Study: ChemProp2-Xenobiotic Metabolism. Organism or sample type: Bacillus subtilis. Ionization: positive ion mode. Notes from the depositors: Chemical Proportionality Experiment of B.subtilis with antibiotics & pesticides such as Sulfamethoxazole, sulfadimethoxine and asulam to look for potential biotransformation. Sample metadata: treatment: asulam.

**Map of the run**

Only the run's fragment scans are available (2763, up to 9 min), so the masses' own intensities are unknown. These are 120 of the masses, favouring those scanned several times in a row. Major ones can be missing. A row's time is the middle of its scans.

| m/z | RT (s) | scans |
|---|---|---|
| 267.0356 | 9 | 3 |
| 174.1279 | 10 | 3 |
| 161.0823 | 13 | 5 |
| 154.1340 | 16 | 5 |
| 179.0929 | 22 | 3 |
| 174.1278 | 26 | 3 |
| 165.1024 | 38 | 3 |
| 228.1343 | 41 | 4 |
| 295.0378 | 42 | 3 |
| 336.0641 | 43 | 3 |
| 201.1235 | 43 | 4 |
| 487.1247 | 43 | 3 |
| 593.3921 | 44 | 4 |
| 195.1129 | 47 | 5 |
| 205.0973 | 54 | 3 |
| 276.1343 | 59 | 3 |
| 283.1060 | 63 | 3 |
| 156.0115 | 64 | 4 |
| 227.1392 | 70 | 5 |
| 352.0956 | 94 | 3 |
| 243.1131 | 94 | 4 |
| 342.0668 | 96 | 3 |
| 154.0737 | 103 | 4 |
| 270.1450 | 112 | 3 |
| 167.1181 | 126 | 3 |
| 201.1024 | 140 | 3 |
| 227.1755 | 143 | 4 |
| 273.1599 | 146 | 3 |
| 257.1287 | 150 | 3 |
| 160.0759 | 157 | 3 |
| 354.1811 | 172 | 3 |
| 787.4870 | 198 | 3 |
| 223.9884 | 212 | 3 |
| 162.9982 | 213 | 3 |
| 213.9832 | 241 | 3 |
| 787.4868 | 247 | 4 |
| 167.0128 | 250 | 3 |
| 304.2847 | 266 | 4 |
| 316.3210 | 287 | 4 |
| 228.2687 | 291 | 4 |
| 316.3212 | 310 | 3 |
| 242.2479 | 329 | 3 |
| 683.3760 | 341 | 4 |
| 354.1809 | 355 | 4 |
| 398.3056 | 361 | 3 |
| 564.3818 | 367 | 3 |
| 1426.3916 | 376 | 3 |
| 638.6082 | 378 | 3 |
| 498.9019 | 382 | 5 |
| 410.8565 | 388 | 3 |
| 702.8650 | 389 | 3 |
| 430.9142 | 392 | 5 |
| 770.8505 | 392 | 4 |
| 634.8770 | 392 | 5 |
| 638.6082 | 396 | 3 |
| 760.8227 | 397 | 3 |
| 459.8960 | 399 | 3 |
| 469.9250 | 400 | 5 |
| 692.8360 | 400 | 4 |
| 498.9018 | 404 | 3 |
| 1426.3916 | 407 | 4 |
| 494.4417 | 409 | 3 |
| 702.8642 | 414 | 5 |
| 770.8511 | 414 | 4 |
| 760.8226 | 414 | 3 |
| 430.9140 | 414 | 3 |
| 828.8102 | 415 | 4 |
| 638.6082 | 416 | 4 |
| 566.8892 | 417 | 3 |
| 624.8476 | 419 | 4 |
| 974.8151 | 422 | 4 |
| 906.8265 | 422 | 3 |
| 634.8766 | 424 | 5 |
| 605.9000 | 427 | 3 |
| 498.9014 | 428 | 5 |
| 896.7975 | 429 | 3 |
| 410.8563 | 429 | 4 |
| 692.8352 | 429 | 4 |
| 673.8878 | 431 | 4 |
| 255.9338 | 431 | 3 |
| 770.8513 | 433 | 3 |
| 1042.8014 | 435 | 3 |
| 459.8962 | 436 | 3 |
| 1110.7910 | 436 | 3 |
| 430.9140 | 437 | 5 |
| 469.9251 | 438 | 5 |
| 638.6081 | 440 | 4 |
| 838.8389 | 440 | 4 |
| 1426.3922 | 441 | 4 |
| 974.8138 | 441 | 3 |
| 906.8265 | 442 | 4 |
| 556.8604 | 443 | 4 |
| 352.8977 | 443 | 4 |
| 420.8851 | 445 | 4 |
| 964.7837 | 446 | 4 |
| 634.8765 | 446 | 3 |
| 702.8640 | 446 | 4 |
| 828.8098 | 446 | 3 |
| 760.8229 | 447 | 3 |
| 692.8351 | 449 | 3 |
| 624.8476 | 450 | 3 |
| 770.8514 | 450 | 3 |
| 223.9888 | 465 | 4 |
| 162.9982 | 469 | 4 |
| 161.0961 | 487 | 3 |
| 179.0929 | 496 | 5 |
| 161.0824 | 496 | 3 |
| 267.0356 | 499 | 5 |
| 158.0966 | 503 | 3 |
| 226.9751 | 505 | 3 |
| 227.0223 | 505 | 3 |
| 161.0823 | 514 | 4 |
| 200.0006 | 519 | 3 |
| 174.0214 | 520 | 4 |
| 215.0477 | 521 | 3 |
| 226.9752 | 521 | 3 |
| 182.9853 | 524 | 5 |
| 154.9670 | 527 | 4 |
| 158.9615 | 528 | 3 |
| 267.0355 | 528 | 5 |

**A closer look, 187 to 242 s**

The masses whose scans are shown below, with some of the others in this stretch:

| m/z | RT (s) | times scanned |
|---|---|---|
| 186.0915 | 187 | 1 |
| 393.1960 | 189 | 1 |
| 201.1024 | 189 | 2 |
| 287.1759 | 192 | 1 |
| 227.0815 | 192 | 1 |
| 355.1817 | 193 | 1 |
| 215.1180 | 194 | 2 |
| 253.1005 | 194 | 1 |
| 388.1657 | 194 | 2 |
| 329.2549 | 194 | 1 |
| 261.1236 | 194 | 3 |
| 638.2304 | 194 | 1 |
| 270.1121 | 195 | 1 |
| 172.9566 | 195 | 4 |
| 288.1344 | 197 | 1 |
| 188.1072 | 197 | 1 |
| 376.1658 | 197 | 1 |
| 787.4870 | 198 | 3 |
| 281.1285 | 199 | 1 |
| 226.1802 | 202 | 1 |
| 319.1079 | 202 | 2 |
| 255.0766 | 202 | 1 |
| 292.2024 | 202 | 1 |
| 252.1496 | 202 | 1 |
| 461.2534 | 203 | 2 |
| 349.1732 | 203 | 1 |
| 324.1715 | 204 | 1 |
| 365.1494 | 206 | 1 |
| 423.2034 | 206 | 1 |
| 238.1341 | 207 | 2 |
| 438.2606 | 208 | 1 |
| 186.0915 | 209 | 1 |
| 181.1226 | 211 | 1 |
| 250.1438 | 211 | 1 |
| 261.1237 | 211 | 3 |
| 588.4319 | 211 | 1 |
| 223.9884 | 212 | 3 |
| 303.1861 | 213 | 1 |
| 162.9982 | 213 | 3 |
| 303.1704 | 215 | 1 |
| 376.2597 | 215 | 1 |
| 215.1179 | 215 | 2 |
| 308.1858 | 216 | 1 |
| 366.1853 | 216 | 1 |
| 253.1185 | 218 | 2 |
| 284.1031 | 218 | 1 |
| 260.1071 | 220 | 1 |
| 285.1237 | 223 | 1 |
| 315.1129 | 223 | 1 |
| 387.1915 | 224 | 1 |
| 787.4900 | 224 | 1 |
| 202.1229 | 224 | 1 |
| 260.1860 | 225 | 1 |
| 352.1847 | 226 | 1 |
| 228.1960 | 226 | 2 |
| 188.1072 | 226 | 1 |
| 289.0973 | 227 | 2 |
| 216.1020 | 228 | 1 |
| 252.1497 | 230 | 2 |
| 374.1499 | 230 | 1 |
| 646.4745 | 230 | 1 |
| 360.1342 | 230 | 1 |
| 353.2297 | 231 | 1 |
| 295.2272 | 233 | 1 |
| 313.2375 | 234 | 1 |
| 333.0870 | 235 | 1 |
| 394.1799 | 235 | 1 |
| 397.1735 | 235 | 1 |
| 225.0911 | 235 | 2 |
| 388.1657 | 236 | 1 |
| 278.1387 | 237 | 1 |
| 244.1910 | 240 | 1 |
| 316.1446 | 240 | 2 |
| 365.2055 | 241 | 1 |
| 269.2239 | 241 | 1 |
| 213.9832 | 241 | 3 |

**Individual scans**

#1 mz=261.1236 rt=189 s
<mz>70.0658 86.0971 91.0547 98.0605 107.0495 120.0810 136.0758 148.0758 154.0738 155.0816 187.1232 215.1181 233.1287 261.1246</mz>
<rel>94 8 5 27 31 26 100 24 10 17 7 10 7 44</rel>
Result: Neutral formula C14H16N2O3 ([M+H]+); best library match cyclo(tyrosyl-prolyl), SMILES O=C1C(Cc2ccc(O)cc2)N=C(O)C2CCCN12. Compound class: Organic acids and derivatives > Carboxylic acids and derivatives.
Peak formulas, by exact mass:
  261.1246 = C14H17N2O3+ precursor
  233.1287 = C13H17N2O2+ (CO lost)
  155.0816 = C7H11N2O2+ from *C1N=C(O)C2CCCN2C1=O
  136.0758 = C8H10NO+ tyrosine immonium
  107.0495 = C7H7O+ hydroxybenzyl
  98.0605 = C5H8NO+ (C9H9NO2 lost)
  70.0658 = C4H8N+ pyrrolinium (proline/pyrrolidine immonium)

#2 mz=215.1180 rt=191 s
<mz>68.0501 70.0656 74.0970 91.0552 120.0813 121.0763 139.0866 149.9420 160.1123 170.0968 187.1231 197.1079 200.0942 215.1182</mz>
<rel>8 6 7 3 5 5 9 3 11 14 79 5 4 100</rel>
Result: The ion is C13H15N2O+.
Peak formulas, by exact mass:
  215.1182 = C13H15N2O+ precursor
  197.1079 = C13H13N2+ (H2O lost)
  187.1231 = C12H15N2+ (CO lost)
  170.0968 = C12H12N+ (CH3NO lost)
  160.1123 = C11H14N+ (C2HNO lost)
  139.0866 = C7H11N2O+ (C6H4 lost)
  121.0763 = C7H9N2+ (C6H6O lost)
  120.0813 = C8H10N+ (C5H5NO lost)
  91.0552 = C7H7+ (C6H8N2O lost)
  70.0656 = C4H8N+ (C9H7NO lost)
  68.0501 = C4H6N+ (C9H9NO lost)

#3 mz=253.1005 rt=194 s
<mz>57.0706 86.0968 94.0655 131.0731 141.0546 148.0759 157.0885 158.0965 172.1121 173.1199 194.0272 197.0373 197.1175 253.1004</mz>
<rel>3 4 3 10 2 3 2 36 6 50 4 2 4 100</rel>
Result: Ion C12H17N2O2S+, likely [M+H]+ of C12H16N2O2S; structure open.
Peak formulas, by exact mass:
  253.1004 = C12H17N2O2S+ precursor
  194.0272 = C9H8NO2S+ (C3H9N lost)
  173.1199 = C12H15N+•
  172.1121 = C12H14N+ (H3NO2S lost)
  158.0965 = C11H12N+ (CH5NO2S lost)
  148.0759 = C9H10NO+ (C3H7NOS lost)
  131.0731 = C9H9N+•
  94.0655 = C6H8N+ (C6H9NO2S lost)
  86.0968 = C5H12N+ (C7H5NO2S lost)
  57.0706 = C4H9+ (C8H8N2O2S lost)

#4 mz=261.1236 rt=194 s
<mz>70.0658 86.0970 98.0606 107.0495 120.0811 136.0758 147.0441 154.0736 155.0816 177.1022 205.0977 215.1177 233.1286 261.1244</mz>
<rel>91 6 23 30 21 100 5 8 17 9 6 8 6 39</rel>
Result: Putatively cyclo(tyrosyl-prolyl) (C14H16N2O3, [M+H]+): C1(Cc2ccc(O)cc2)N=C(O)C2CCCN2C1=O Regioisomers cannot be ruled out by MS2. (Organic acids and derivatives > Carboxylic acids and derivatives).
Peak formulas, by exact mass:
  261.1244 = C14H17N2O3+ precursor
  233.1286 = C13H17N2O2+ (CO lost)
  155.0816 = C7H11N2O2+ from *C1N=C(O)C2CCCN2C1=O
  147.0441 = C9H7O2+ (C5H10N2O lost)
  136.0758 = C8H10NO+ tyrosine immonium
  107.0495 = C7H7O+ hydroxybenzyl
  98.0606 = C5H8NO+ (C9H9NO2 lost)
  70.0658 = C4H8N+ pyrrolinium (proline/pyrrolidine immonium)

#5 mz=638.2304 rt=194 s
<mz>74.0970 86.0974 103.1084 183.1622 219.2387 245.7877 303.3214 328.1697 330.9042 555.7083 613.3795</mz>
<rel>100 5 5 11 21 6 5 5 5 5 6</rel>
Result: Small ions: 74.0970 C4H12N+. Tentative formulas, best first: C26H40NO17+, score 0.18. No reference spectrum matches.

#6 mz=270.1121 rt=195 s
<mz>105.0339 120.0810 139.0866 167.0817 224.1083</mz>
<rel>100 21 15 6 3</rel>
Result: [M+H]+ of C16H15NO3, probably N-Benzoyl-l-phenylalanine, O=C(NC(Cc1ccccc1)C(=O)O)c1ccccc1. Likely class: Carboxylic acids and derivatives.
Peak formulas, by exact mass:
  120.0810 = C8H10N+ phenylalanine immonium
  105.0339 = C7H5O+ benzoyl
Candidates for C16H15NO3 [M+H]+, with the chance of each:
  N-Benzoyl-l-phenylalanine, O=C(NC(Cc1ccccc1)C(=O)O)c1ccccc1 (0.87)
  none of these (0.13)

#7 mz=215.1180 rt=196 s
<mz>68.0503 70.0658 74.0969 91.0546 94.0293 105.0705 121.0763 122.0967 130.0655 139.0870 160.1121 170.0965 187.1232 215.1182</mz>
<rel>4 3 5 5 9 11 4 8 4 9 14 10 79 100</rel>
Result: The ion is C13H15N2O+.
Peak formulas, by exact mass:
  215.1182 = C13H15N2O+ precursor
  187.1232 = C12H15N2+ (CO lost)
  170.0965 = C12H12N+ (CH3NO lost)
  160.1121 = C11H14N+ (C2HNO lost)
  139.0870 = C7H11N2O+ (C6H4 lost)
  130.0655 = C9H8N+ (C4H7NO lost)
  122.0967 = C8H12N+ (C5H3NO lost)
  121.0763 = C7H9N2+ (C6H6O lost)
  105.0705 = C8H9+ (C5H6N2O lost)
  94.0293 = C5H4NO+ (C8H11N lost)
  91.0546 = C7H7+ (C6H8N2O lost)
  68.0503 = C4H6N+ (C9H9NO lost)

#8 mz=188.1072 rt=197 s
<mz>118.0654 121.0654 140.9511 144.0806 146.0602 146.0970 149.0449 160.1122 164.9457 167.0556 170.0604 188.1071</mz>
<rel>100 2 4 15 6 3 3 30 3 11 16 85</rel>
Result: The ion is C12H14NO+. Possibly formed in the source.
Peak formulas, by exact mass:
  188.1071 = C12H14NO+ precursor
  160.1122 = C11H14N+ (CO lost)
  146.0602 = C9H8NO+ (C3H6 lost)
  144.0806 = C10H10N+ (C2H4O lost)
  118.0654 = C8H8N+ (C4H6O lost)

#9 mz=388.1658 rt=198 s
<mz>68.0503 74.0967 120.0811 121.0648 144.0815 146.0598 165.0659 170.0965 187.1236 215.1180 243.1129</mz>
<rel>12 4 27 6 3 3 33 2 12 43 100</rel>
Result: Ion C23H22N3O3+, likely [M+H]+ of C23H21N3O3; structure open.
Peak formulas, by exact mass:
  243.1129 = C14H15N2O2+ (C9H7NO lost)
  215.1180 = C13H15N2O+ (C10H7NO2 lost)
  187.1236 = C12H15N2+
  165.0659 = C8H9N2O2+
  121.0648 = C8H9O+
  120.0811 = C8H10N+
  68.0503 = C4H6N+

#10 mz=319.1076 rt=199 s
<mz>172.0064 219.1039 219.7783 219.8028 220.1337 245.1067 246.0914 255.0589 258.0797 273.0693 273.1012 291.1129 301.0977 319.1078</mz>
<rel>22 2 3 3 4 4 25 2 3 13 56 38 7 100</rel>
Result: Ion C19H15N2O3+, likely [M+H]+ of C19H14N2O3; structure open.

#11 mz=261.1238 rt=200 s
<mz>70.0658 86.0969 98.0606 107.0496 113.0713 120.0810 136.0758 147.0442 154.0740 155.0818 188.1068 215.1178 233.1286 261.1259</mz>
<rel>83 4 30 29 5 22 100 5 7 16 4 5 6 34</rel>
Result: Neutral formula C14H16N2O3 ([M+H]+); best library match cyclo(tyrosyl-prolyl), SMILES O=C1C(Cc2ccc(O)cc2)N=C(O)C2CCCN12. Compound class: Organic acids and derivatives / Carboxylic acids and derivatives.
Peak formulas, by exact mass:
  261.1259 = C14H17N2O3+ precursor
  233.1286 = C13H17N2O2+ (CO lost)
  188.1068 = C12H14NO+ (C2H3NO2 lost)
  155.0818 = C7H11N2O2+ from *C1N=C(O)C2CCCN2C1=O
  147.0442 = C9H7O2+ (C5H10N2O lost)
  136.0758 = C8H10NO+ tyrosine immonium
  113.0713 = C5H9N2O+ (C9H8O2 lost)
  107.0496 = C7H7O+ hydroxybenzyl
  98.0606 = C5H8NO+ (C9H9NO2 lost)
  70.0658 = C4H8N+ pyrrolinium (proline/pyrrolidine immonium)

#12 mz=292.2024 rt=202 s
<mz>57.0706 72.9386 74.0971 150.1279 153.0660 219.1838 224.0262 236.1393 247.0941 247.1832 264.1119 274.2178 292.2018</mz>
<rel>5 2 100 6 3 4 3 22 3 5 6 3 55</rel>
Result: Ion formula probably C16H26N3O2+.
Peak formulas, by exact mass:
  292.2018 = C16H26N3O2+ precursor
  236.1393 = C12H18N3O2+ (C4H8 lost)
  150.1279 = C10H16N+ (C6H10N2O2 lost)
  74.0971 = C4H12N+
  57.0706 = C4H9+

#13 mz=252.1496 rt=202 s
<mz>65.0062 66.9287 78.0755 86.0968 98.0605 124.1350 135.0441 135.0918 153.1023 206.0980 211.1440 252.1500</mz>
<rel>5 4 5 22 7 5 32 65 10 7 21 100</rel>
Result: Small ions: 86.0968 C5H12N+. Often a marker: 86.0968 (leucine or isoleucine immonium); isomers are possible. No confident formula. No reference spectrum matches.

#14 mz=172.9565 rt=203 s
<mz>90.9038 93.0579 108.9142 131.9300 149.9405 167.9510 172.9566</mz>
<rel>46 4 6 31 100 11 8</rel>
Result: Likely inorganic or metal-containing ion.

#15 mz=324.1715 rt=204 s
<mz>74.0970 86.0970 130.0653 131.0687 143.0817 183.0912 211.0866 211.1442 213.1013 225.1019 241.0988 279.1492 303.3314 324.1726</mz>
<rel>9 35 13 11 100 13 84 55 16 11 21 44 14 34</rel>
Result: Ion formula probably C19H22N3O2+.
Peak formulas, by exact mass:
  324.1726 = C19H22N3O2+ precursor
  279.1492 = C18H19N2O+ (CH3NO lost)
  225.1019 = C14H13N2O+ (C5H9NO lost)
  211.0866 = C13H11N2O+ (C6H11NO lost)
  183.0912 = C12H11N2+ (C7H11NO2 lost)
  143.0817 = C6H11N2O2+ (C13H11N lost)
  130.0653 = C9H8N+ (C10H14N2O2 lost)
  86.0970 = C5H12N+
  74.0970 = C4H12N+

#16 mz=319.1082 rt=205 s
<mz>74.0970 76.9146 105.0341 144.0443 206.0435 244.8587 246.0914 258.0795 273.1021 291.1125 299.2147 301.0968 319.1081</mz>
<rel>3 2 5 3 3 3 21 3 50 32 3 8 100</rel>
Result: Ion formula probably C19H15N2O3+.
Peak formulas, by exact mass:
  319.1081 = C19H15N2O3+ precursor
  301.0968 = C19H13N2O2+ (H2O lost)
  291.1125 = C18H15N2O2+ (CO lost)
  273.1021 = C18H13N2O+ (CH2O2 lost)
  246.0914 = C17H12NO+ (C2H3NO2 lost)
  144.0443 = C9H6NO+ (C10H9NO2 lost)
  105.0341 = C7H5O+

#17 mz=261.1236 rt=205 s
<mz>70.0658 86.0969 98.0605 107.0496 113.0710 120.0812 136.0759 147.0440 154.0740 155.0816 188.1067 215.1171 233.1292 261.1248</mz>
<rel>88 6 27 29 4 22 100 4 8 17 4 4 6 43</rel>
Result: Neutral formula C14H16N2O3 ([M+H]+); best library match cyclo(tyrosyl-prolyl), SMILES O=C1C(Cc2ccc(O)cc2)N=C(O)C2CCCN12. Class: Organic acids and derivatives > Carboxylic acids and derivatives.
Peak formulas, by exact mass:
  261.1248 = C14H17N2O3+ precursor
  233.1292 = C13H17N2O2+ (CO lost)
  188.1067 = C12H14NO+ (C2H3NO2 lost)
  155.0816 = C7H11N2O2+ from *C1N=C(O)C2CCCN2C1=O
  147.0440 = C9H7O2+ (C5H10N2O lost)
  136.0759 = C8H10NO+ tyrosine immonium
  113.0710 = C5H9N2O+ (C9H8O2 lost)
  107.0496 = C7H7O+ hydroxybenzyl
  98.0605 = C5H8NO+ (C9H9NO2 lost)
  70.0658 = C4H8N+ pyrrolinium (proline/pyrrolidine immonium)

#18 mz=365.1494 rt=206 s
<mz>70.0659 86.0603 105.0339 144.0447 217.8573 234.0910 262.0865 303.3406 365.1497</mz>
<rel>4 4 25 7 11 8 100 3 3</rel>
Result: Tentative formulas, best first: C21H21N2O4+, score 0.55; C13H25N4O6S+, score 0.08. Top candidate: [M+H]+ of C21H20N2O4. Under C21H21N2O4+: peaks explained: 262.0865 C17H12NO2+, 234.0910 C16H12NO+, 144.0447 C9H6NO+, 105.0339 C7H5O+. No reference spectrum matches.

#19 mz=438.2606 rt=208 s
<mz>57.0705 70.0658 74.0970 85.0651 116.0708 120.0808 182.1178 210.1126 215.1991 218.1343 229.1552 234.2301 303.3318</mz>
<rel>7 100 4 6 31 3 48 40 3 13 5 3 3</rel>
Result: Ion C22H36N3O6+, likely [M+H]+ of C22H35N3O6; structure open. Likely class: Polypeptides.
Peak formulas, by exact mass:
  229.1552 = C11H21N2O3+
  210.1126 = C11H16NO3+
  182.1178 = C10H16NO2+
  116.0708 = C5H10NO2+
  85.0651 = C5H9O+
  74.0970 = C4H12N+
  70.0658 = C4H8N+
  57.0705 = C4H9+

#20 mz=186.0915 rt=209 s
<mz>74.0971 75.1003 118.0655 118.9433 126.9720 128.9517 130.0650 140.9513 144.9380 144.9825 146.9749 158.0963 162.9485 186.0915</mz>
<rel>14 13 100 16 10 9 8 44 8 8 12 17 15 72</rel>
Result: The ion is C12H12NO+. This scan alone may not settle the call.

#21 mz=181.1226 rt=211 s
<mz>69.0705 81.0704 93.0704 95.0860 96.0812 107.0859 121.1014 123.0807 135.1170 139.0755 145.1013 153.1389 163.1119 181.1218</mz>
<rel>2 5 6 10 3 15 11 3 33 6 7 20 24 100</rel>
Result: [M+H]+ of C11H16O2, probably Dihydroactinidiolide, CC1(C)CCCC2(C)OC(=O)C=C12. Likely class: Benzofurans.
Peak formulas, by exact mass:
  181.1218 = C11H17O2+ precursor
  163.1119 = C11H15O+ (H2O lost)
  145.1013 = C11H13+ (2 H2O lost)
  139.0755 = C8H11O2+ (C3H6 lost)
  135.1170 = C10H15+ (CH2O2 lost)
  123.0807 = C8H11O+ (C3H6O lost)
  121.1014 = C9H13+ (C2H4O2 lost)
  107.0859 = C8H11+ (C3H6O2 lost)
  95.0860 = C7H11+ (C4H6O2 lost)
  93.0704 = C7H9+ (C4H8O2 lost)
  81.0704 = C6H9+ (C5H8O2 lost)
  69.0705 = C5H9+ (C6H8O2 lost)
Candidates for C11H16O2 [M+H]+, with the chance of each:
  Dihydroactinidiolide, CC1(C)CCCC2(C)OC(=O)C=C12 (0.81)
  none of these (0.19)

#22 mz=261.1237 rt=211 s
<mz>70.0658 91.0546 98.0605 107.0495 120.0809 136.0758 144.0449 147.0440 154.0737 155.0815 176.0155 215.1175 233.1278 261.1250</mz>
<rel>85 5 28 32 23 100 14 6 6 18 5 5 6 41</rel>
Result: [M+H]+, C14H16N2O3, O=C1C(Cc2ccc(O)cc2)N=C(O)C2CCCN12, cyclo(tyrosyl-prolyl) [level 2]. Belongs to Organic acids and derivatives / Carboxylic acids and derivatives.
Peak formulas, by exact mass:
  261.1250 = C14H17N2O3+ precursor
  155.0815 = C7H11N2O2+ from *C1N=C(O)C2CCCN2C1=O
  147.0440 = C9H7O2+ (C5H10N2O lost)
  136.0758 = C8H10NO+ tyrosine immonium
  107.0495 = C7H7O+ hydroxybenzyl
  98.0605 = C5H8NO+ (C9H9NO2 lost)
  70.0658 = C4H8N+ pyrrolinium (proline/pyrrolidine immonium)

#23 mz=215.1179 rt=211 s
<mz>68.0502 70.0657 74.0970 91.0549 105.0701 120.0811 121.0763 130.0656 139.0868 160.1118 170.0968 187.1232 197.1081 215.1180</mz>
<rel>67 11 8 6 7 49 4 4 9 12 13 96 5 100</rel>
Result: Ion formula probably C13H15N2O+.
Peak formulas, by exact mass:
  215.1180 = C13H15N2O+ precursor
  197.1081 = C13H13N2+ (H2O lost)
  187.1232 = C12H15N2+ (CO lost)
  170.0968 = C12H12N+ (CH3NO lost)
  160.1118 = C11H14N+ (C2HNO lost)
  139.0868 = C7H11N2O+ (C6H4 lost)
  120.0811 = C8H10N+ (C5H5NO lost)
  105.0701 = C8H9+ (C5H6N2O lost)
  91.0549 = C7H7+ (C6H8N2O lost)
  70.0657 = C4H8N+ (C9H7NO lost)
  68.0502 = C4H6N+ (C9H9NO lost)

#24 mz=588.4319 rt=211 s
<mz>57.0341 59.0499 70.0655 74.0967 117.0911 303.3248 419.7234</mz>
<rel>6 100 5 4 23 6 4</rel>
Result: Ion formula probably C28H62NO11+.
Peak formulas, by exact mass:
  117.0911 = C6H13O2+
  59.0499 = C3H7O+
  57.0341 = C3H5O+
Candidates for C28H58O11 [M+NH4]+, with the chance of each:
  COCC(O)COC(C)COC(C)COC(C)COC(C)COC(C)COC(C)COC(C)COC(C)CO (0.10)
  CC(O)COC(C)COC(C)COC(C)COC(C)COC(C)COC(C)COC(C)COC(C)COCO (in silico) (0.05)
  none of these (0.85)

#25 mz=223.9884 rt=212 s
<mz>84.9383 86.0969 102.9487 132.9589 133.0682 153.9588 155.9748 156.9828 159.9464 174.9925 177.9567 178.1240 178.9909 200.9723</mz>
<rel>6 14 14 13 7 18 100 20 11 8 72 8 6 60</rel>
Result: Likely inorganic or metal-containing ion.

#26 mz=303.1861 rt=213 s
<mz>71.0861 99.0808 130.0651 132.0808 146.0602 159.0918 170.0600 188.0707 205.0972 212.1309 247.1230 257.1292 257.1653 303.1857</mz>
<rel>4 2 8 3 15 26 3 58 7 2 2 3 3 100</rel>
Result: Small ions: 159.0918 C10H11N2+, 130.0651 C9H8N+, 71.0861 C5H11+. Often a marker: 159.0918 (tryptophan immonium); isomers are possible. No confident formula. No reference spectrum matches.

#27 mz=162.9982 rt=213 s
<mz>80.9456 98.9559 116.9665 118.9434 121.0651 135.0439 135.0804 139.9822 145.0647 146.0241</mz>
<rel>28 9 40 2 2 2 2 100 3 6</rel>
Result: Likely inorganic or metal-containing ion.

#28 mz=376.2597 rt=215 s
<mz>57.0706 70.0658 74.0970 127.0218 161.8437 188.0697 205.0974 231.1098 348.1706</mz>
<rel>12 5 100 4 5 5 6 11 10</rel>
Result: Small ions: 74.0970 C4H12N+. Tentative formulas, best first: C21H34N3O3+, score 0.31. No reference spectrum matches.

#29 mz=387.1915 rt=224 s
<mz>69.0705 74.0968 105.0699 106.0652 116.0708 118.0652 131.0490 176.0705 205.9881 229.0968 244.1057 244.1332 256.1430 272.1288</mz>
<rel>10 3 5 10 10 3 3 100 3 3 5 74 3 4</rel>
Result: Ion formula probably C21H27N2O5+.
Peak formulas, by exact mass:
  272.1288 = C16H18NO3+ (C5H9NO2 lost)
  244.1332 = C15H18NO2+ (C6H9NO3 lost)
  176.0705 = C10H10NO2+
  116.0708 = C5H10NO2+
  106.0652 = C7H8N+
  105.0699 = C8H9+
  69.0705 = C5H9+

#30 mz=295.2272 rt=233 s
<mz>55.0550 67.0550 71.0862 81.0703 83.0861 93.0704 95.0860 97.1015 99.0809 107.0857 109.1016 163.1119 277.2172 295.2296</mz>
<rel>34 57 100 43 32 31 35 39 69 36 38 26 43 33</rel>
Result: The ion is C18H31O3+.
Peak formulas, by exact mass:
  295.2296 = C18H31O3+ precursor
  277.2172 = C18H29O2+ (H2O lost)
  163.1119 = C11H15O+ (C7H16O2 lost)
  109.1016 = C8H13+ (C10H18O3 lost)
  107.0857 = C8H11+ (C10H20O3 lost)
  99.0809 = C6H11O+ (C12H20O2 lost)
  97.1015 = C7H13+ (C11H18O3 lost)
  95.0860 = C7H11+
  93.0704 = C7H9+
  83.0861 = C6H11+
  81.0703 = C6H9+
  71.0862 = C5H11+
  67.0550 = C5H7+
  55.0550 = C4H7+

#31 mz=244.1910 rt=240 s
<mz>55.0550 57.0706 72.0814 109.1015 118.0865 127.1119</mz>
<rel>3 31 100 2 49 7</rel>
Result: Ion C13H26NO3+, likely [M+H]+ of C13H25NO3; structure open. Likely class: Carboxylic acids and derivatives.
Peak formulas, by exact mass:
  127.1119 = C8H15O+ (C5H11NO2 lost)
  118.0865 = C5H12NO2+ (C8H14O lost)
  72.0814 = C4H10N+ (C9H16O3 lost)
  57.0706 = C4H9+ (C9H17NO3 lost)
Candidates for C13H25NO3 [M+H]+, with the chance of each:
  2-(octanoylamino)pentanoic acid, CCCCCCCC(=O)NC(CCC)C(=O)O (0.43)
  Val-C8:0, CCCCCCCC(=O)NC(C(=O)O)C(C)C (0.11)
  none of these (0.46)

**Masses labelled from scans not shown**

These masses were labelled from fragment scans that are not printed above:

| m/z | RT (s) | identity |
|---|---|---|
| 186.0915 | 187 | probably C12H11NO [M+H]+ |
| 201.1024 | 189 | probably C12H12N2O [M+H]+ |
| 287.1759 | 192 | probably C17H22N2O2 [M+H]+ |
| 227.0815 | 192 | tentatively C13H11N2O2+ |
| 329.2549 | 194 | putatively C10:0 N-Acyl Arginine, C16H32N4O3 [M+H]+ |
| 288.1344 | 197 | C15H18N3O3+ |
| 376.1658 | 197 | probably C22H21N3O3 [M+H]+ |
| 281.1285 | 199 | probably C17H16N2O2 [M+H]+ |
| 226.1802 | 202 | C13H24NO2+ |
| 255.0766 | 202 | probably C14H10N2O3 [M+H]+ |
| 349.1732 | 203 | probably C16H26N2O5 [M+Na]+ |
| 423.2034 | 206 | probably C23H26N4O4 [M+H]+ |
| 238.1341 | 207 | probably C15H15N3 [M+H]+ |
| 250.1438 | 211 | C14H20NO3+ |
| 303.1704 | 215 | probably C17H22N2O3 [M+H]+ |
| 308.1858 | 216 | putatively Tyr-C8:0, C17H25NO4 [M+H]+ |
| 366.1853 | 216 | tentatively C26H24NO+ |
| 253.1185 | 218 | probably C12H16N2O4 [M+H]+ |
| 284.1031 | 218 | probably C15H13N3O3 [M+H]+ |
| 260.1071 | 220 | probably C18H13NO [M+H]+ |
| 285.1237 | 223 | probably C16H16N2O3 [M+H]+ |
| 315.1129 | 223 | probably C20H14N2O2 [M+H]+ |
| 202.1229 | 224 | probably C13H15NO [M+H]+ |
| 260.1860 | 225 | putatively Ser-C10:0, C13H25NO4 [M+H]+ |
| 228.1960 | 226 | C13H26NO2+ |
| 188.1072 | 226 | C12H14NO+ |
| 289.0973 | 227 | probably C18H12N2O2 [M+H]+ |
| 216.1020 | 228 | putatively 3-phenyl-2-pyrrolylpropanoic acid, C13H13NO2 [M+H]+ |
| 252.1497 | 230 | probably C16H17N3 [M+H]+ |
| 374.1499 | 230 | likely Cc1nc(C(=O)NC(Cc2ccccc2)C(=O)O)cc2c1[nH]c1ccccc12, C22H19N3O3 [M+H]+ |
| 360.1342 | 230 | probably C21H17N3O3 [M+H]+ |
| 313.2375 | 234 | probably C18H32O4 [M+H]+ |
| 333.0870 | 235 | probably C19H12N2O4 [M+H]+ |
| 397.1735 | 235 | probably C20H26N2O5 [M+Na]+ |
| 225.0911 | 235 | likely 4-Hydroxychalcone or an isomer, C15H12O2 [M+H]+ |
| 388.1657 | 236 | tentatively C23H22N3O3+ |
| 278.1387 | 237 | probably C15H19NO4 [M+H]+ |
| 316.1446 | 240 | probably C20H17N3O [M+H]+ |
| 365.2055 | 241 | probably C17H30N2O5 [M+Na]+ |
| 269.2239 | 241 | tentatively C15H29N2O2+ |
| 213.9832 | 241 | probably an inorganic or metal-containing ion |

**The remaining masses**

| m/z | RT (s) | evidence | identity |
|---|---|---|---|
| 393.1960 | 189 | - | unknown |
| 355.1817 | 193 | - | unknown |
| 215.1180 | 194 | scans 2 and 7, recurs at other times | C13H15N2O+ (perhaps background, or a peak's tail) |
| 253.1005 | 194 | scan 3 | probably C12H16N2O2S [M+H]+ |
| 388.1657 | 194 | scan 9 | probably C23H21N3O3 [M+H]+ |
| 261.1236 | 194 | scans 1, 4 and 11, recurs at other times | putatively cyclo(tyrosyl-prolyl), C14H16N2O3 [M+H]+ (perhaps background, or a peak's tail) |
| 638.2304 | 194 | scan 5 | unknown |
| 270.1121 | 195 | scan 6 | likely N-Benzoyl-l-phenylalanine, C16H15NO3 [M+H]+ |
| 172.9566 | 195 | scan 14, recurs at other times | probably an inorganic or metal-containing ion (perhaps background, or a peak's tail) |
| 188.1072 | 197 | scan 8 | C12H14NO+ |
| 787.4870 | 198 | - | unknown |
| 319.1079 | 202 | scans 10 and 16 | probably C19H14N2O3 [M+H]+ |
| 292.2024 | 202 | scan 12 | tentatively C16H26N3O2+ |
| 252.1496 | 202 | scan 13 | unknown |
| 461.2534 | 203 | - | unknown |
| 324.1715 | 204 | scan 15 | tentatively C19H22N3O2+ |
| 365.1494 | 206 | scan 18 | unknown |
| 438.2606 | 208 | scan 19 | probably C22H35N3O6 [M+H]+ |
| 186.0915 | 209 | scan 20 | probably C12H12NO+ |
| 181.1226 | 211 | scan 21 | likely Dihydroactinidiolide, C11H16O2 [M+H]+ |
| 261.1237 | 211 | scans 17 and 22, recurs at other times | putatively cyclo(tyrosyl-prolyl), C14H16N2O3 [M+H]+ (perhaps background, or a peak's tail) |
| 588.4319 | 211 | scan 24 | tentatively C28H62NO11+ |
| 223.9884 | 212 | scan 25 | probably an inorganic or metal-containing ion |
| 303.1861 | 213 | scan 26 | unknown |
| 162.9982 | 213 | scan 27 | probably an inorganic or metal-containing ion |
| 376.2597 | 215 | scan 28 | unknown |
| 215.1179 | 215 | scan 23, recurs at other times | tentatively C13H15N2O+ (perhaps background, or a peak's tail) |
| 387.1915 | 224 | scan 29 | tentatively C21H27N2O5+ |
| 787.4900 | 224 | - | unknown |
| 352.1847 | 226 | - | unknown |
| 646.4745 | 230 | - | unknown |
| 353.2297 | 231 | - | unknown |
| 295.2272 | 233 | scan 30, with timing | probably [M+H-H2O]+ of the molecule that gives 313.2375 (C18H32O4) |
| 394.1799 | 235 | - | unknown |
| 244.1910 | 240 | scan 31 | probably C13H25NO3 [M+H]+ |

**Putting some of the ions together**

- At 234 s, 2 masses probably come from one molecule, C18H32O4: 313.2375 [M+H]+ and 295.2272 [M+H-H2O]+.